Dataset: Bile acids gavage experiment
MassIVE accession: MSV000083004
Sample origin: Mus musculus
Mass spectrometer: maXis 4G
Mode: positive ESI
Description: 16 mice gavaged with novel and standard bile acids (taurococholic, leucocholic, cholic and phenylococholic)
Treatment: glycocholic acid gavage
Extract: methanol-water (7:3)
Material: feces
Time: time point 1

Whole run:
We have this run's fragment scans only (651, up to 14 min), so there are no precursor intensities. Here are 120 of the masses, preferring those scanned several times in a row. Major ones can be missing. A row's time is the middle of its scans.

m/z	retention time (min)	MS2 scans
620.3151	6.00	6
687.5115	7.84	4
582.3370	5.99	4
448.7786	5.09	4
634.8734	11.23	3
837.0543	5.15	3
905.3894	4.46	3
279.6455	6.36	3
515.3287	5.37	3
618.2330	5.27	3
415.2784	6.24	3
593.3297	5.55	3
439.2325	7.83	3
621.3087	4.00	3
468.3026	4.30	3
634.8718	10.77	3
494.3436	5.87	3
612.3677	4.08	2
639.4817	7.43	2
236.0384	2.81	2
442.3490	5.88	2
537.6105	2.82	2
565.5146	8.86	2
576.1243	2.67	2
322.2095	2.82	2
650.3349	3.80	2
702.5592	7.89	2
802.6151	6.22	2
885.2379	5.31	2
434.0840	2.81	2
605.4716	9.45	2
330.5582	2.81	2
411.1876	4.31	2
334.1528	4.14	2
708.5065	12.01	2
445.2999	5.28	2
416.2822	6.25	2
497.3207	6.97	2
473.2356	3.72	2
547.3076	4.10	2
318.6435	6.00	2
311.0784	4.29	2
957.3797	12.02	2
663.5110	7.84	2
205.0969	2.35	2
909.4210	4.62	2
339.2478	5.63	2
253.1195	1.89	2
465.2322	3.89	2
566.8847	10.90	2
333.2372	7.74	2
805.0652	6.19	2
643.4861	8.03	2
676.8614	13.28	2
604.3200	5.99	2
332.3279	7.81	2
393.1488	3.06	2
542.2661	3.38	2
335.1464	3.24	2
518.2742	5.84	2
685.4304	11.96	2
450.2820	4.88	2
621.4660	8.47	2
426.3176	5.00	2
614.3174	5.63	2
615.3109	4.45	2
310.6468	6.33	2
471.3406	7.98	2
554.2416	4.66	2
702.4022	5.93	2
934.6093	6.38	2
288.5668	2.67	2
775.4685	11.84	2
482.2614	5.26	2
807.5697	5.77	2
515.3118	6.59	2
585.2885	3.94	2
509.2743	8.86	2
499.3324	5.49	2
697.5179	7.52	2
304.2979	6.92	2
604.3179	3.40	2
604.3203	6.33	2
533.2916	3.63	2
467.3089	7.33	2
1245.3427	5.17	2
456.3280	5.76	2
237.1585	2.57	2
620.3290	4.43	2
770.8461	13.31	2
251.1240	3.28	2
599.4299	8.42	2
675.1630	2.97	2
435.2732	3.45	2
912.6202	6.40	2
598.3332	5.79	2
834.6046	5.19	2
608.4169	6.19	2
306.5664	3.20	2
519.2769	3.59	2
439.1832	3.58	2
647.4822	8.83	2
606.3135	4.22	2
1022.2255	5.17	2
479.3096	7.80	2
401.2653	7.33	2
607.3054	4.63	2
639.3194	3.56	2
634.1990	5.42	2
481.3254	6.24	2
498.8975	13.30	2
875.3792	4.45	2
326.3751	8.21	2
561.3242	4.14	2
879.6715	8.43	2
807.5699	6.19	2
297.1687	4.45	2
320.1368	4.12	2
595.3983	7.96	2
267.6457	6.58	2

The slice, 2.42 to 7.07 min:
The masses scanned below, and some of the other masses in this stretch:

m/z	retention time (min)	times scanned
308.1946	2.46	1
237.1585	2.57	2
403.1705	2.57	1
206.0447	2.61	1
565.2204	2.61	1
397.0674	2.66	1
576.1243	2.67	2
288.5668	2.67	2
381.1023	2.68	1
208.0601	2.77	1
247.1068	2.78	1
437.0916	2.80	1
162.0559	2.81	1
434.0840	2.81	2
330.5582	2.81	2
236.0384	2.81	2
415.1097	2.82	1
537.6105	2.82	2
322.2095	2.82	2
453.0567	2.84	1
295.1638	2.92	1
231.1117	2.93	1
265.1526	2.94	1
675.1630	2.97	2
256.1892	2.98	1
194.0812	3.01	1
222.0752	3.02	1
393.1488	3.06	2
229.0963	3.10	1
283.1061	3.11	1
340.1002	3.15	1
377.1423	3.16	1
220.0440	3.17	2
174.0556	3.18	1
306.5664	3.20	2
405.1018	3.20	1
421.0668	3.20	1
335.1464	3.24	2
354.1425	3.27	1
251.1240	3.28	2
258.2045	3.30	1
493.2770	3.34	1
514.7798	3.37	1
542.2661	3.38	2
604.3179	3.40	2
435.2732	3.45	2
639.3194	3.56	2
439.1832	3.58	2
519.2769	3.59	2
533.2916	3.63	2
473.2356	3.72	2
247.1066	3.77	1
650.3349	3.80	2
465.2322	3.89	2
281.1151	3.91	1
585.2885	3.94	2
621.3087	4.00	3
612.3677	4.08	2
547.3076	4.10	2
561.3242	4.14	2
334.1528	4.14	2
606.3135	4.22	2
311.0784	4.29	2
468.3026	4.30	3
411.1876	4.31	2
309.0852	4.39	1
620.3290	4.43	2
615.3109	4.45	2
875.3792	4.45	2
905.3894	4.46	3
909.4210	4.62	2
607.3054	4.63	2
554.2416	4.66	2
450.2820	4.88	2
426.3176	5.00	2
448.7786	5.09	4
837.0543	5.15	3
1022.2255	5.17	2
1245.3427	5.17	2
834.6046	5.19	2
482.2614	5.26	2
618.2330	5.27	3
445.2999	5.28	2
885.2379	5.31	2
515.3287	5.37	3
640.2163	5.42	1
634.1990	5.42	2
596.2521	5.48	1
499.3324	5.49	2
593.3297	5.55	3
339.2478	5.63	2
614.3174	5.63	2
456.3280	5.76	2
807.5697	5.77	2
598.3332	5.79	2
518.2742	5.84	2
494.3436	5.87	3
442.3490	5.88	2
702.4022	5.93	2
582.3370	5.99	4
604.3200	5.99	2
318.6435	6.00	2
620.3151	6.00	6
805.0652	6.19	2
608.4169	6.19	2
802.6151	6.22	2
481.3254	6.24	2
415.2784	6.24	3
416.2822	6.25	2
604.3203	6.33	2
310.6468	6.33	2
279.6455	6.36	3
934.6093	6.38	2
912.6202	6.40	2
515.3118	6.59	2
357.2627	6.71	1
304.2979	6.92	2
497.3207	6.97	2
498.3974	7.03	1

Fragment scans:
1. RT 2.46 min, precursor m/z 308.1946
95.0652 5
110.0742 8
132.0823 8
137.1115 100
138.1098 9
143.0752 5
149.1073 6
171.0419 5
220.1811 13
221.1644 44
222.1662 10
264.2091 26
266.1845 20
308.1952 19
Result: Tentative composition C16H26N3O3+. A better scan would help confirm this.

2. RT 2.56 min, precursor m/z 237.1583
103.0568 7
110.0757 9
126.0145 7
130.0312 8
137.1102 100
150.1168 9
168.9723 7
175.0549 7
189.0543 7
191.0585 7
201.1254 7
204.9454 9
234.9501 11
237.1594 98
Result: Tentative composition C13H21N2O2+. Some main peaks are unassigned, so the spectrum may be mixed.

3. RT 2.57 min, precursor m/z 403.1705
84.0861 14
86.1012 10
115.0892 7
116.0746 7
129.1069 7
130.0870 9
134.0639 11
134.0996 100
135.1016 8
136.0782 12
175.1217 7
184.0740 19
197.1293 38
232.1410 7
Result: Tentative composition C20H28NaO7+. This spectrum alone may not be enough to confirm it. Some main peaks are unassigned, so the spectrum may be mixed.

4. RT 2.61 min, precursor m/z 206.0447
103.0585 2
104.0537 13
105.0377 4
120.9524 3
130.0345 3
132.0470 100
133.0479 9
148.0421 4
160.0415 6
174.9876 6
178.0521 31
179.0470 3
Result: Ion formula C10H8NO4+; adduct and structure open. A better scan would help confirm this. Some main peaks are unassigned, so the spectrum may be mixed.

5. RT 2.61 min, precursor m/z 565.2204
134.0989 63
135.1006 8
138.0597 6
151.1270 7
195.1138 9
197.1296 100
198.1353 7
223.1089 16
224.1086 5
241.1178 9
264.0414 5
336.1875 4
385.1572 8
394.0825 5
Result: Tentatively CNC(Cc1ccccc1)C(=O)N1CCCC1C(=O)NC(Cc1c[nH]c2ccccc12)C(=O)C(F)(F)C(F)(F)F or a related isomer (C28H29F5N4O3, [M+H]+). A better scan would help confirm this. (p = 0.64).
Peak assignments:
134.0989 C6H13FNO+
223.1089 C11H15N2O3+
241.1178 C9H16F3N2O2+
394.0825 C18H12F4N3O3+

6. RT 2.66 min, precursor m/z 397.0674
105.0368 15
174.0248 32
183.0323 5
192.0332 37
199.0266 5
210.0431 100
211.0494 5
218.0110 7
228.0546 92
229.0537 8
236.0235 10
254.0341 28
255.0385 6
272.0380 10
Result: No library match. Formula candidates: C16H17N2O8S+, score 0.40.

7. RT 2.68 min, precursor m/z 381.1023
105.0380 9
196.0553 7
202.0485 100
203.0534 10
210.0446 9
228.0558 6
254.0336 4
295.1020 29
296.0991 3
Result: Ion formula C18H18N2NaO6+; adduct and structure open. A better scan would help confirm this. (p = 0.91).
Peak assignments:
202.0485 C9H9NNaO3+

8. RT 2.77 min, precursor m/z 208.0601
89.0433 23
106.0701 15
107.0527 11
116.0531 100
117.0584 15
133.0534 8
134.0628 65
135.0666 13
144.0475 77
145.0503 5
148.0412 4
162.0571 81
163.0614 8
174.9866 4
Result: Ion formula C10H10NO4+; adduct and structure open. This ion alone may not settle the call. Some main peaks are unassigned, so the spectrum may be mixed.

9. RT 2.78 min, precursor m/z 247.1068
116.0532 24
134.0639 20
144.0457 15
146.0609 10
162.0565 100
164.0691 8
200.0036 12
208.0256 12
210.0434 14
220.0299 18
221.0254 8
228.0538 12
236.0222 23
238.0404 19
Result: Tentative composition C13H15N2O3+. Some main peaks are unassigned, so the spectrum may be mixed.

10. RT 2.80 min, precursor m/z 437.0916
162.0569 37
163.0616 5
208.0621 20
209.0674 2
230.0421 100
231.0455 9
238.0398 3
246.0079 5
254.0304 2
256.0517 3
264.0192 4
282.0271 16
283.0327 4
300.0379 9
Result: Tentative composition C20H18N2NaO8+. (p = 0.87).
Peak assignments:
208.0621 C10H10NO4+
230.0421 C10H9NNaO4+

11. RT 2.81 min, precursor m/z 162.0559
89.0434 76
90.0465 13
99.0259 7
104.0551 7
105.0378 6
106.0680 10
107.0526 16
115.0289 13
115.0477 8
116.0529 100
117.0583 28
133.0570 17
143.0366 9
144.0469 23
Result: Tentative composition C6H12NO2S+. This spectrum alone may not be enough to confirm it. (p = 0.77).
Peak assignments:
99.0259 C5H7S+ loss of CH5NO2
105.0378 C4H9OS+ loss of C2H3NO
106.0680 C4H12NS+ loss of C2O2
107.0526 C4H11OS+ loss of C2HNO
116.0529 C5H10NS+ loss of CH2O2
144.0469 C6H10NOS+ loss of H2O

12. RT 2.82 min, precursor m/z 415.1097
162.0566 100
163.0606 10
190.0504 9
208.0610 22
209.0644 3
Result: Ion formula C20H19N2O8+; adduct and structure open. This ion alone may not settle the call. Some main peaks are unassigned, so the spectrum may be mixed.

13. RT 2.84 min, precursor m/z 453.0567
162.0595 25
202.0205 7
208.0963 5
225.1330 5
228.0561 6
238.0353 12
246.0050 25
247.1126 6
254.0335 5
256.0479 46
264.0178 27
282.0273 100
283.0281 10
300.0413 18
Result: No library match. Formula candidates: C18H17N2O10S+, score 0.30.

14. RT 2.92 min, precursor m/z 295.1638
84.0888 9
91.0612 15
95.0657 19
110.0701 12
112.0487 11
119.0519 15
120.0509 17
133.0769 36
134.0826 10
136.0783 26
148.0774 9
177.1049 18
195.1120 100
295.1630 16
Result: Likely formula C15H22N2O4 ([M+H]+, ion C15H23N2O4+). (p = 0.78).
Peak assignments:
133.0769 C8H9N2+
195.1120 C10H15N2O2+
295.1630 C15H23N2O4+ precursor

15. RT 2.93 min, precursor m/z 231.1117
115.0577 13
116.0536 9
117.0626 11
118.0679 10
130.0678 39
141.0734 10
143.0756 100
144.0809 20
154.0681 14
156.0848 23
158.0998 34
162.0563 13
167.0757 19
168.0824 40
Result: Ion formula C13H15N2O2+; adduct and structure open. A better scan would help confirm this. Some main peaks are unassigned, so the spectrum may be mixed.

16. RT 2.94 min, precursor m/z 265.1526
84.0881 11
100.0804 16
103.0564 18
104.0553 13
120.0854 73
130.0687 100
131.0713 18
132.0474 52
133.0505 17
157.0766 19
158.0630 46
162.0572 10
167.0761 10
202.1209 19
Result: Tentative composition C14H21N2O3+. Some main peaks are unassigned, so the spectrum may be mixed.

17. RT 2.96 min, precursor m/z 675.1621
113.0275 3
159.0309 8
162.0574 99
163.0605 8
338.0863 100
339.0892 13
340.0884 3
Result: Tentative composition C30H31N2O16+.

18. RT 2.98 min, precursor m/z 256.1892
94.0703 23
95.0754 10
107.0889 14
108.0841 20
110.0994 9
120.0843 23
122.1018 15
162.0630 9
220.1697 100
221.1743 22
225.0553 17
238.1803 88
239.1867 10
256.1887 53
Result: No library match. Formula candidates: C14H26NO3+, score 0.86. If right, neutral C14H25NO3, [M+H]+. If C14H26NO3+: assigned ions: 238.1803 C14H24NO2+, 220.1697 C14H22NO+. Losses from the precursor: H2O to 238.1803, 2 H2O to 220.1697.

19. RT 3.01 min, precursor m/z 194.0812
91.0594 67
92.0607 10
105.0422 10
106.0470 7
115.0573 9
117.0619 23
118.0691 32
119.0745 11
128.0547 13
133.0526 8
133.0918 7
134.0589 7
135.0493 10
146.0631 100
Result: Tentative composition C10H12NO3+. This spectrum alone may not be enough to confirm it. Some main peaks are unassigned, so the spectrum may be mixed.

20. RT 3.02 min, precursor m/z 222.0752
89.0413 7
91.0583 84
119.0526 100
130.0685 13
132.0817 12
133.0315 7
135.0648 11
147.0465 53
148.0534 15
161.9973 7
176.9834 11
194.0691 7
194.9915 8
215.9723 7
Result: Tentative composition C11H12NO4+. Some main peaks are unassigned, so the spectrum may be mixed.

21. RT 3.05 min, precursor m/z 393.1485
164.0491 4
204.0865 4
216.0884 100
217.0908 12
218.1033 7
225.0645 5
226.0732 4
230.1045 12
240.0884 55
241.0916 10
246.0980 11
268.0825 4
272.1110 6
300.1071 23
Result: Tentatively COC(=O)NC(C(=O)OC)C(O)Cc1c(C)nc2n(C)c3nc[nH]c3c(=O)n12 (C16H20N6O6, [M+H]+). (p = 0.63). Likely class: Carboxylic acids and derivatives.
Possible structures for C16H20N6O6 [M+H]+ (probability):
COC(=O)NC(C(=O)OC)C(O)Cc1c(C)nc2n(C)c3nc[nH]c3c(=O)n12 (63%)
COC(=O)NC(CC(O)c1c(C)nc2n(C)c3nc[nH]c3c(=O)n12)C(=O)OC (in silico) (3%)
not listed (34%)
Peak assignments:
230.1045 C11H12N5O+
300.1071 C11H16N4O6+•

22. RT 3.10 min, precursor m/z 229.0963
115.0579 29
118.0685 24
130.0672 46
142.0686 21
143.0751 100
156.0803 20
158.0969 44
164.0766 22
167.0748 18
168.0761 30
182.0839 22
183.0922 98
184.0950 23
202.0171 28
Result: Ion formula C13H13N2O2+; adduct and structure open. A better scan would help confirm this. Some main peaks are unassigned, so the spectrum may be mixed.

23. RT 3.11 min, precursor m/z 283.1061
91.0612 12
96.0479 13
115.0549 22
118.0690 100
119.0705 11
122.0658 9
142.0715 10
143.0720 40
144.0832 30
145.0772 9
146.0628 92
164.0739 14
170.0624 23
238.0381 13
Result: Likely formula C16H14N2O3 ([M+H]+, ion C16H15N2O3+). Some main peaks are unassigned, so the spectrum may be mixed.

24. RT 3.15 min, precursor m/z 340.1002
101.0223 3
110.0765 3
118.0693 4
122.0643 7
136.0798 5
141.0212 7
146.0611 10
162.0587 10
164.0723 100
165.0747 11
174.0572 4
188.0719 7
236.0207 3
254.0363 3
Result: Tentative composition C15H18NO8+. A better scan would help confirm this. Some main peaks are unassigned, so the spectrum may be mixed.

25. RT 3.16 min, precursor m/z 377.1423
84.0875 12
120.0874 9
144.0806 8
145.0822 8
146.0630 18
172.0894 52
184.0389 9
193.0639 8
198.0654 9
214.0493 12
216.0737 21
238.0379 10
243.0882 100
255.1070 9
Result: [M+H]+ of C17H20N4O6, probably Riboflavin, Cc1cc2nc3c(=O)[nH]c(=O)nc-3n(CC(O)C(O)C(O)CO)c2cc1C. (p = 0.78). Likely class: Pteridines and derivatives.
Possible structures for C17H20N4O6 [M+H]+ (probability):
Riboflavin, Cc1cc2nc3c(=O)[nH]c(=O)nc-3n(CC(O)C(O)C(O)CO)c2cc1C (78%)
Cc1cc2nc(-c3nnco3)c(=O)n(CC(O)C(O)C(O)CO)c2cc1C (5%)
Cc1cc2nc3[nH]c(=O)n(CC(O)C(O)C(O)CO)c(=O)c3nc2cc1C (4%)
not listed (13%)
Peak assignments:
144.0806 C10H10N+
172.0894 C12H12O+•
184.0389 C11H6NO2+
198.0654 C11H8N3O+
214.0493 C12H8NO3+
216.0737 C8H12N2O5+•

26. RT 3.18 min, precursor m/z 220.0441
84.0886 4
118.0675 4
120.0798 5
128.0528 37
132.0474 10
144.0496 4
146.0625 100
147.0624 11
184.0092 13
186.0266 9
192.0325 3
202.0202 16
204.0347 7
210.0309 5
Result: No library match. Formula candidates: C8H14NO2S2+, score 0.29.

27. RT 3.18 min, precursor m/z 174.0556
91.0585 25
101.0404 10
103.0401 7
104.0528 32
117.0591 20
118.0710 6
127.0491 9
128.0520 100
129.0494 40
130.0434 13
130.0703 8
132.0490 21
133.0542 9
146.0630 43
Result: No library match. No formula scored well. Losses from the precursor: CO to 146.0630, CH2O2 to 128.0520.

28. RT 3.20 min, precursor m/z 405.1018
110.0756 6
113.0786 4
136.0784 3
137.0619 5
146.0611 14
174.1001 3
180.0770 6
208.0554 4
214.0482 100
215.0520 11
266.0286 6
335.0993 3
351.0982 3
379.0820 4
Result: Tentative composition C20H18N2NaO6+. (p = 0.52).
Peak assignments:
146.0611 C9H8NO+
214.0482 C10H9NNaO3+

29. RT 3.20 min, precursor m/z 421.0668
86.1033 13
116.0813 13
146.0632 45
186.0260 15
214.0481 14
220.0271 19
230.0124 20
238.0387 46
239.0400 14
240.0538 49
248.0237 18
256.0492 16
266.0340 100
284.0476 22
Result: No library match. Formula candidates: C18H17N2O8S+, score 0.21; C12H18N6O7PS+, score 0.21. By mass alone: 116.0813 C4H10N3O+.

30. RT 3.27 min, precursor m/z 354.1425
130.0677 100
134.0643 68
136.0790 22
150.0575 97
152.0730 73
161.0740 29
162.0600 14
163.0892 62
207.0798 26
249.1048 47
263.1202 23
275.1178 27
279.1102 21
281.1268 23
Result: Tentative composition C19H20N3O4+. A better scan would help confirm this. Some main peaks are unassigned, so the spectrum may be mixed.

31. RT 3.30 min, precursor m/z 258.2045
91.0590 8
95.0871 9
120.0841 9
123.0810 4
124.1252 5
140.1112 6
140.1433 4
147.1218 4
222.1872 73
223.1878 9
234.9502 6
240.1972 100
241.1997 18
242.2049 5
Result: Likely formula C14H27NO3 ([M+H]+, ion C14H28NO3+). (p = 0.89).
Possible structures for C14H27NO3 [M+H]+ (probability):
CC1NC(CCCCCCCC(=O)O)CCC1O (12%)
not listed (88%)
Peak assignments:
123.0810 C8H11O+
222.1872 C14H24NO+ loss of 2 H2O
240.1972 C14H26NO2+ loss of H2O

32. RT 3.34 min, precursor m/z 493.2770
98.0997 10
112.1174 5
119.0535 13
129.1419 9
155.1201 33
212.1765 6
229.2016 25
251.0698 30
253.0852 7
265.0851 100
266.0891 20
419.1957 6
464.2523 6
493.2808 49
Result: Tentatively O=C1C2c3cc(ccc3OC2c2ccc(O)cc2)C2CC(O)=NCCCN1CCCCNCCCN2 or a related isomer (C28H36N4O4, [M+H]+). (p = 0.51).
Possible structures for C28H36N4O4 [M+H]+ (probability):
O=C1C2c3cc(ccc3OC2c2ccc(O)cc2)C2CC(O)=NCCCN1CCCCNCCCN2 (35%)
O=C1CC2NCCCNCCCCN(CCCN1)C(=O)C=Cc1ccc(O)c(c1)Oc1ccc2cc1 (12%)
O=C1CC2NCCCNCCCCN(CCCN1)C(=O)C1c3c(cccc32)OC1c1ccc(O)cc1 (11%)
O=C1CC2NCCCCNCCCN(CCCN1)C(=O)C1c3cc2ccc3OC1c1ccc(O)cc1 (6%)
not listed (36%)
Peak assignments:
212.1765 C11H22N3O+
229.2016 C11H25N4O+
251.0698 C16H11O3+
253.0852 C16H13O3+
419.1957 C25H27N2O4+ loss of C3H10N2
464.2523 C27H34N3O4+ loss of CH3N
493.2808 C28H37N4O4+ precursor

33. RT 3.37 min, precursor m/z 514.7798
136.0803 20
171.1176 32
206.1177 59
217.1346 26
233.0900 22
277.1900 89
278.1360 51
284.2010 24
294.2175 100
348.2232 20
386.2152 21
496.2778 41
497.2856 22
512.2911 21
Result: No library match. No formula scored well. By mass alone: 171.1176 C13H15+.

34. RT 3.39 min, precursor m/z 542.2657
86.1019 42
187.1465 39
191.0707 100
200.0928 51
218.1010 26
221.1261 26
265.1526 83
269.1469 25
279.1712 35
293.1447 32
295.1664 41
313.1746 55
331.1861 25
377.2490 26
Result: Likely formula C25H39N3O10 ([M+H]+, ion C25H40N3O10+). (p = 0.77).
Possible structures for C25H39N3O10 [M+H]+ (probability):
CC(C)CC(NC(=O)C(NCC(=O)C(O)C(O)C(O)CO)C(C)O)C(=O)NC(Cc1ccccc1)C(=O)O (in silico) (11%)
CCC(C)C(NC(=O)C(NCC(=O)C(O)C(O)C(O)CO)C(C)O)C(=O)NC(Cc1ccccc1)C(=O)O (in silico) (7%)
not listed (82%)
Peak assignments:
191.0707 C11H11O3+
200.0928 C9H14NO4+
218.1010 C9H16NO5+
279.1712 C15H23N2O3+
295.1664 C15H23N2O4+
313.1746 C15H25N2O5+
331.1861 C15H27N2O6+
377.2490 C24H31N3O+•

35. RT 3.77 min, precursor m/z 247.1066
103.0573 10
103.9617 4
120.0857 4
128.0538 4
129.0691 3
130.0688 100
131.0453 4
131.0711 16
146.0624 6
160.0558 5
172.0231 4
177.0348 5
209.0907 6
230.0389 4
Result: Likely formula C13H14N2O3 ([M+H]+, ion C13H15N2O3+). Some main peaks are unassigned, so the spectrum may be mixed.

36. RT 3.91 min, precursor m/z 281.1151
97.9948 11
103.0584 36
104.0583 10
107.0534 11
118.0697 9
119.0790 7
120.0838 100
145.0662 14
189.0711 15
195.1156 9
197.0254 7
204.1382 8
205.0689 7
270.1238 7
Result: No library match. Formula candidates: C10H21N2O5S+, score 0.14.

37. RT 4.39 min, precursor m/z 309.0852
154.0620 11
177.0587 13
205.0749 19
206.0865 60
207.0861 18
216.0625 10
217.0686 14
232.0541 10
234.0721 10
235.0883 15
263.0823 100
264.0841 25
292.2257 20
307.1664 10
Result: Likely formula C17H12N2O4 ([M+H]+, ion C17H13N2O4+). Some main peaks are unassigned, so the spectrum may be mixed.

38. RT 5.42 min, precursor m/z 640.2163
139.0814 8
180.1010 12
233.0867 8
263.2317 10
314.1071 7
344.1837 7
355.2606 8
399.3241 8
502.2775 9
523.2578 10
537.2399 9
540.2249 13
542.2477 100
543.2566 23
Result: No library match. No formula scored well. Losses from the precursor: H3PO4 to 542.2477.

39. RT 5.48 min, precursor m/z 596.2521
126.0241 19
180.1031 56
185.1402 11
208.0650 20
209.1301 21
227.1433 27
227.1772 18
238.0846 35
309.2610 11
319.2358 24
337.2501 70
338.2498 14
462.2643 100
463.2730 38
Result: Tentatively 3-Sulfocholyltaurine, CC(CCC(=O)NCCS(=O)(=O)O)C1CCC2C3C(O)CC4CC(OS(=O)(=O)O)CCC4(C)C3CC(O)C12C or a related isomer (C26H45NO10S2, [M+H]+). (p = 0.51). Likely class: Steroids and steroid derivatives.
Possible structures for C26H45NO10S2 [M+H]+ (probability):
3-Sulfocholyltaurine, CC(CCC(=O)NCCS(=O)(=O)O)C1CCC2C3C(O)CC4CC(OS(=O)(=O)O)CCC4(C)C3CC(O)C12C (35%)
CC(CCC(=O)NCCS(=O)(=O)O)C1CCC2C3C(OS(=O)(=O)O)CC4CC(O)CCC4(C)C3CC(O)C12C (5%)
CC(CCC(=O)NCCS(=O)(=O)O)C1CCC2C3C(O)CC4CC(O)CCC4(C)C3CC(OS(=O)(=O)O)C12C (in silico) (3%)
not listed (57%)
Peak assignments:
180.1031 C10H14NO2+
208.0650 C7H14NO4S+
227.1433 C16H19O+
309.2610 C20H37S+
463.2730 C23H43O7S+

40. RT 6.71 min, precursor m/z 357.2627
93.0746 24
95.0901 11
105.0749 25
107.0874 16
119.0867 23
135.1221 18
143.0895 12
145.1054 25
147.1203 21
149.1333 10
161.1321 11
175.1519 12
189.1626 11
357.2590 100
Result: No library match. No formula scored well. By mass alone: 149.1333 C11H17+, 119.0867 C9H11+.

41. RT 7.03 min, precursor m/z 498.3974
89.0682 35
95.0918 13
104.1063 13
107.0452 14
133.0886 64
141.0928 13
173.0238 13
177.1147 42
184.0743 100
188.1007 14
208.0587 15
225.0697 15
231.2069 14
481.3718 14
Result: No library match. No formula scored well. By mass alone: 104.1063 C5H14NO+.

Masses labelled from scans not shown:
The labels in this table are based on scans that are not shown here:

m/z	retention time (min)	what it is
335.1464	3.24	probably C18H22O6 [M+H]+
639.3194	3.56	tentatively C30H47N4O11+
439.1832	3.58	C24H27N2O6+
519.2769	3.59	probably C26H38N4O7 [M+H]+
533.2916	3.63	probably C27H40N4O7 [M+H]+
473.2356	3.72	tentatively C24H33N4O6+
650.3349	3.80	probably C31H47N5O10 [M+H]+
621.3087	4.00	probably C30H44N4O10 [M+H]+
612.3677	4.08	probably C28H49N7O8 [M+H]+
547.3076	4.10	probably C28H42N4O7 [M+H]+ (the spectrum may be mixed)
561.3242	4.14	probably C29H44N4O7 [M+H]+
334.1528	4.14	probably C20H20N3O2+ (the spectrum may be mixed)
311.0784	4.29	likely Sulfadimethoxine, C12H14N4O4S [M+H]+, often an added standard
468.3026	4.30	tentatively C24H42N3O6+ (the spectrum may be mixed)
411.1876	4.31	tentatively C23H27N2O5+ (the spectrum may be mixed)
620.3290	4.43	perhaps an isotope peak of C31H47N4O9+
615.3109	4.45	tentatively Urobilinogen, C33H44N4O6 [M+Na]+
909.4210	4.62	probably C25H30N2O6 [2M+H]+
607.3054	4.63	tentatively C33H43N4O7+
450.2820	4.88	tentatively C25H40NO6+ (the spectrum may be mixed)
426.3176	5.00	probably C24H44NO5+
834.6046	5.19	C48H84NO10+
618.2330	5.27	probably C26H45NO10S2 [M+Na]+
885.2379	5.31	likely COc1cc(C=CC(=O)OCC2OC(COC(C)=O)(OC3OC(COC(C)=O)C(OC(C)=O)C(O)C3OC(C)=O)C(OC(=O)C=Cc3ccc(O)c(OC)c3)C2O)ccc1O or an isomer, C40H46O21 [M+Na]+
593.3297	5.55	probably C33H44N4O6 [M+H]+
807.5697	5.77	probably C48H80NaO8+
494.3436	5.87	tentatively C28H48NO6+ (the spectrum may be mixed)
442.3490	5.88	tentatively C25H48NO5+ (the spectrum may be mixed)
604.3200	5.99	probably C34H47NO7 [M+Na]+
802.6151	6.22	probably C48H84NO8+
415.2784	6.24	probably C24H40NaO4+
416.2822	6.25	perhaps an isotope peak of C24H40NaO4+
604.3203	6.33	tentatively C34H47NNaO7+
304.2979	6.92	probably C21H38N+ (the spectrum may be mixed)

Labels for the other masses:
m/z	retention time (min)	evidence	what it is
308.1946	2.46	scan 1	tentatively C16H26N3O3+
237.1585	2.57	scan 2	tentatively C13H21N2O2+ (the spectrum may be mixed)
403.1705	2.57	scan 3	tentatively C20H28NaO7+ (the spectrum may be mixed)
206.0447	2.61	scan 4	probably C10H8NO4+ (the spectrum may be mixed)
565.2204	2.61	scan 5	tentatively CNC(Cc1ccccc1)C(=O)N1CCCC1C(=O)NC(Cc1c[nH]c2ccccc12)C(=O)C(F)(F)C(F)(F)F or an isomer, C28H29F5N4O3 [M+H]+
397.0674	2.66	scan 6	not assigned
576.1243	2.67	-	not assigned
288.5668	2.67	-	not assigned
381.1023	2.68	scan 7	probably C18H18N2NaO6+
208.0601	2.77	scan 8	probably C10H10NO4+ (the spectrum may be mixed)
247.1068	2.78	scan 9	tentatively C13H15N2O3+ (the spectrum may be mixed)
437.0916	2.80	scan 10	tentatively C20H18N2NaO8+
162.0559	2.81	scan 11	tentatively C6H12NO2S+
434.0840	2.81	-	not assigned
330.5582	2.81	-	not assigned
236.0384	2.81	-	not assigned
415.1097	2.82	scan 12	probably C20H19N2O8+ (the spectrum may be mixed)
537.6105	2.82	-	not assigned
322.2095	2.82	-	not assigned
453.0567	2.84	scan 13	not assigned
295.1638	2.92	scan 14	probably C15H22N2O4 [M+H]+
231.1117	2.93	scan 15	probably C13H15N2O2+ (the spectrum may be mixed)
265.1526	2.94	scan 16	tentatively C14H21N2O3+ (the spectrum may be mixed)
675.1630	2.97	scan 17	tentatively C30H31N2O16+
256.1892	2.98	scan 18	not assigned
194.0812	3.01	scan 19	tentatively C10H12NO3+ (the spectrum may be mixed)
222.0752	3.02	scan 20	tentatively C11H12NO4+ (the spectrum may be mixed)
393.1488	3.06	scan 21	tentatively COC(=O)NC(C(=O)OC)C(O)Cc1c(C)nc2n(C)c3nc[nH]c3c(=O)n12, C16H20N6O6 [M+H]+
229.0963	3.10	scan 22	probably C13H13N2O2+ (the spectrum may be mixed)
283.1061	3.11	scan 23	probably C16H14N2O3 [M+H]+ (the spectrum may be mixed)
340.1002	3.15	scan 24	tentatively C15H18NO8+ (the spectrum may be mixed)
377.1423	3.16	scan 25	likely Riboflavin, C17H20N4O6 [M+H]+
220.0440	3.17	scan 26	not assigned
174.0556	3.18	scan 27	not assigned
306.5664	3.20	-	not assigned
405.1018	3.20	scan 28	tentatively C20H18N2NaO6+
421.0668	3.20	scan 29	not assigned
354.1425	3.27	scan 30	tentatively C19H20N3O4+ (the spectrum may be mixed)
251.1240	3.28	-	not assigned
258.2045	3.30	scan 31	probably C14H27NO3 [M+H]+
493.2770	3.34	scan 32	tentatively O=C1C2c3cc(ccc3OC2c2ccc(O)cc2)C2CC(O)=NCCCN1CCCCNCCCN2 or an isomer, C28H36N4O4 [M+H]+
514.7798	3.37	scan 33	not assigned
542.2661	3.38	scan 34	probably C25H39N3O10 [M+H]+
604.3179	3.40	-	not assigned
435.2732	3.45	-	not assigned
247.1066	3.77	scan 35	probably C13H14N2O3 [M+H]+ (the spectrum may be mixed)
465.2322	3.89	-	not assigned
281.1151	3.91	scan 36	not assigned
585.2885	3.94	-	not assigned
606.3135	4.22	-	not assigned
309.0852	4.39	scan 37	probably C17H12N2O4 [M+H]+ (the spectrum may be mixed)
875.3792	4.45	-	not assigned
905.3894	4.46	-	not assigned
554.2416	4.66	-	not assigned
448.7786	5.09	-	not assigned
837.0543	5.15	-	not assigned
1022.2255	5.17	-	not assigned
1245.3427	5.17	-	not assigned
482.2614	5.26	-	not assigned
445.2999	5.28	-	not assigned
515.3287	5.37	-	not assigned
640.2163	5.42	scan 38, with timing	probably [M+2Na-H]+ of the molecule that gives 596.2521 (tentatively 3-Sulfocholyltaurine or an isomer)
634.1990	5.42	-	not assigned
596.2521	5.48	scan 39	tentatively 3-Sulfocholyltaurine or an isomer, C26H45NO10S2 [M+H]+
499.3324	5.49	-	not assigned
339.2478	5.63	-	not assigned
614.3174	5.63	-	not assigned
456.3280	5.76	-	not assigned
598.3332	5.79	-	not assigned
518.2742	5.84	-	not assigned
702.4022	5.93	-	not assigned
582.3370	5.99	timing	probably [M+H]+ of the molecule that gives 604.3200 (C34H47NO7)
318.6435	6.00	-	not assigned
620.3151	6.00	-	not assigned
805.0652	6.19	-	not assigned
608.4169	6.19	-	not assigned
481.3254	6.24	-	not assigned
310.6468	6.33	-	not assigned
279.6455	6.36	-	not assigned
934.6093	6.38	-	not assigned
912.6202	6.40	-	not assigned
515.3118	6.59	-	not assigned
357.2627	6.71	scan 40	not assigned
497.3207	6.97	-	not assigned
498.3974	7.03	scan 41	not assigned

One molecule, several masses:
- At 5.48 min, 2 masses probably come from one molecule, tentatively 3-Sulfocholyltaurine or an isomer (C26H45NO10S2): 596.2521 [M+H]+ and 640.2163 [M+2Na-H]+.
- At 5.99 min, 2 masses probably come from one molecule, C34H47NO7: 604.3200 [M+Na]+ and 582.3370 [M+H]+.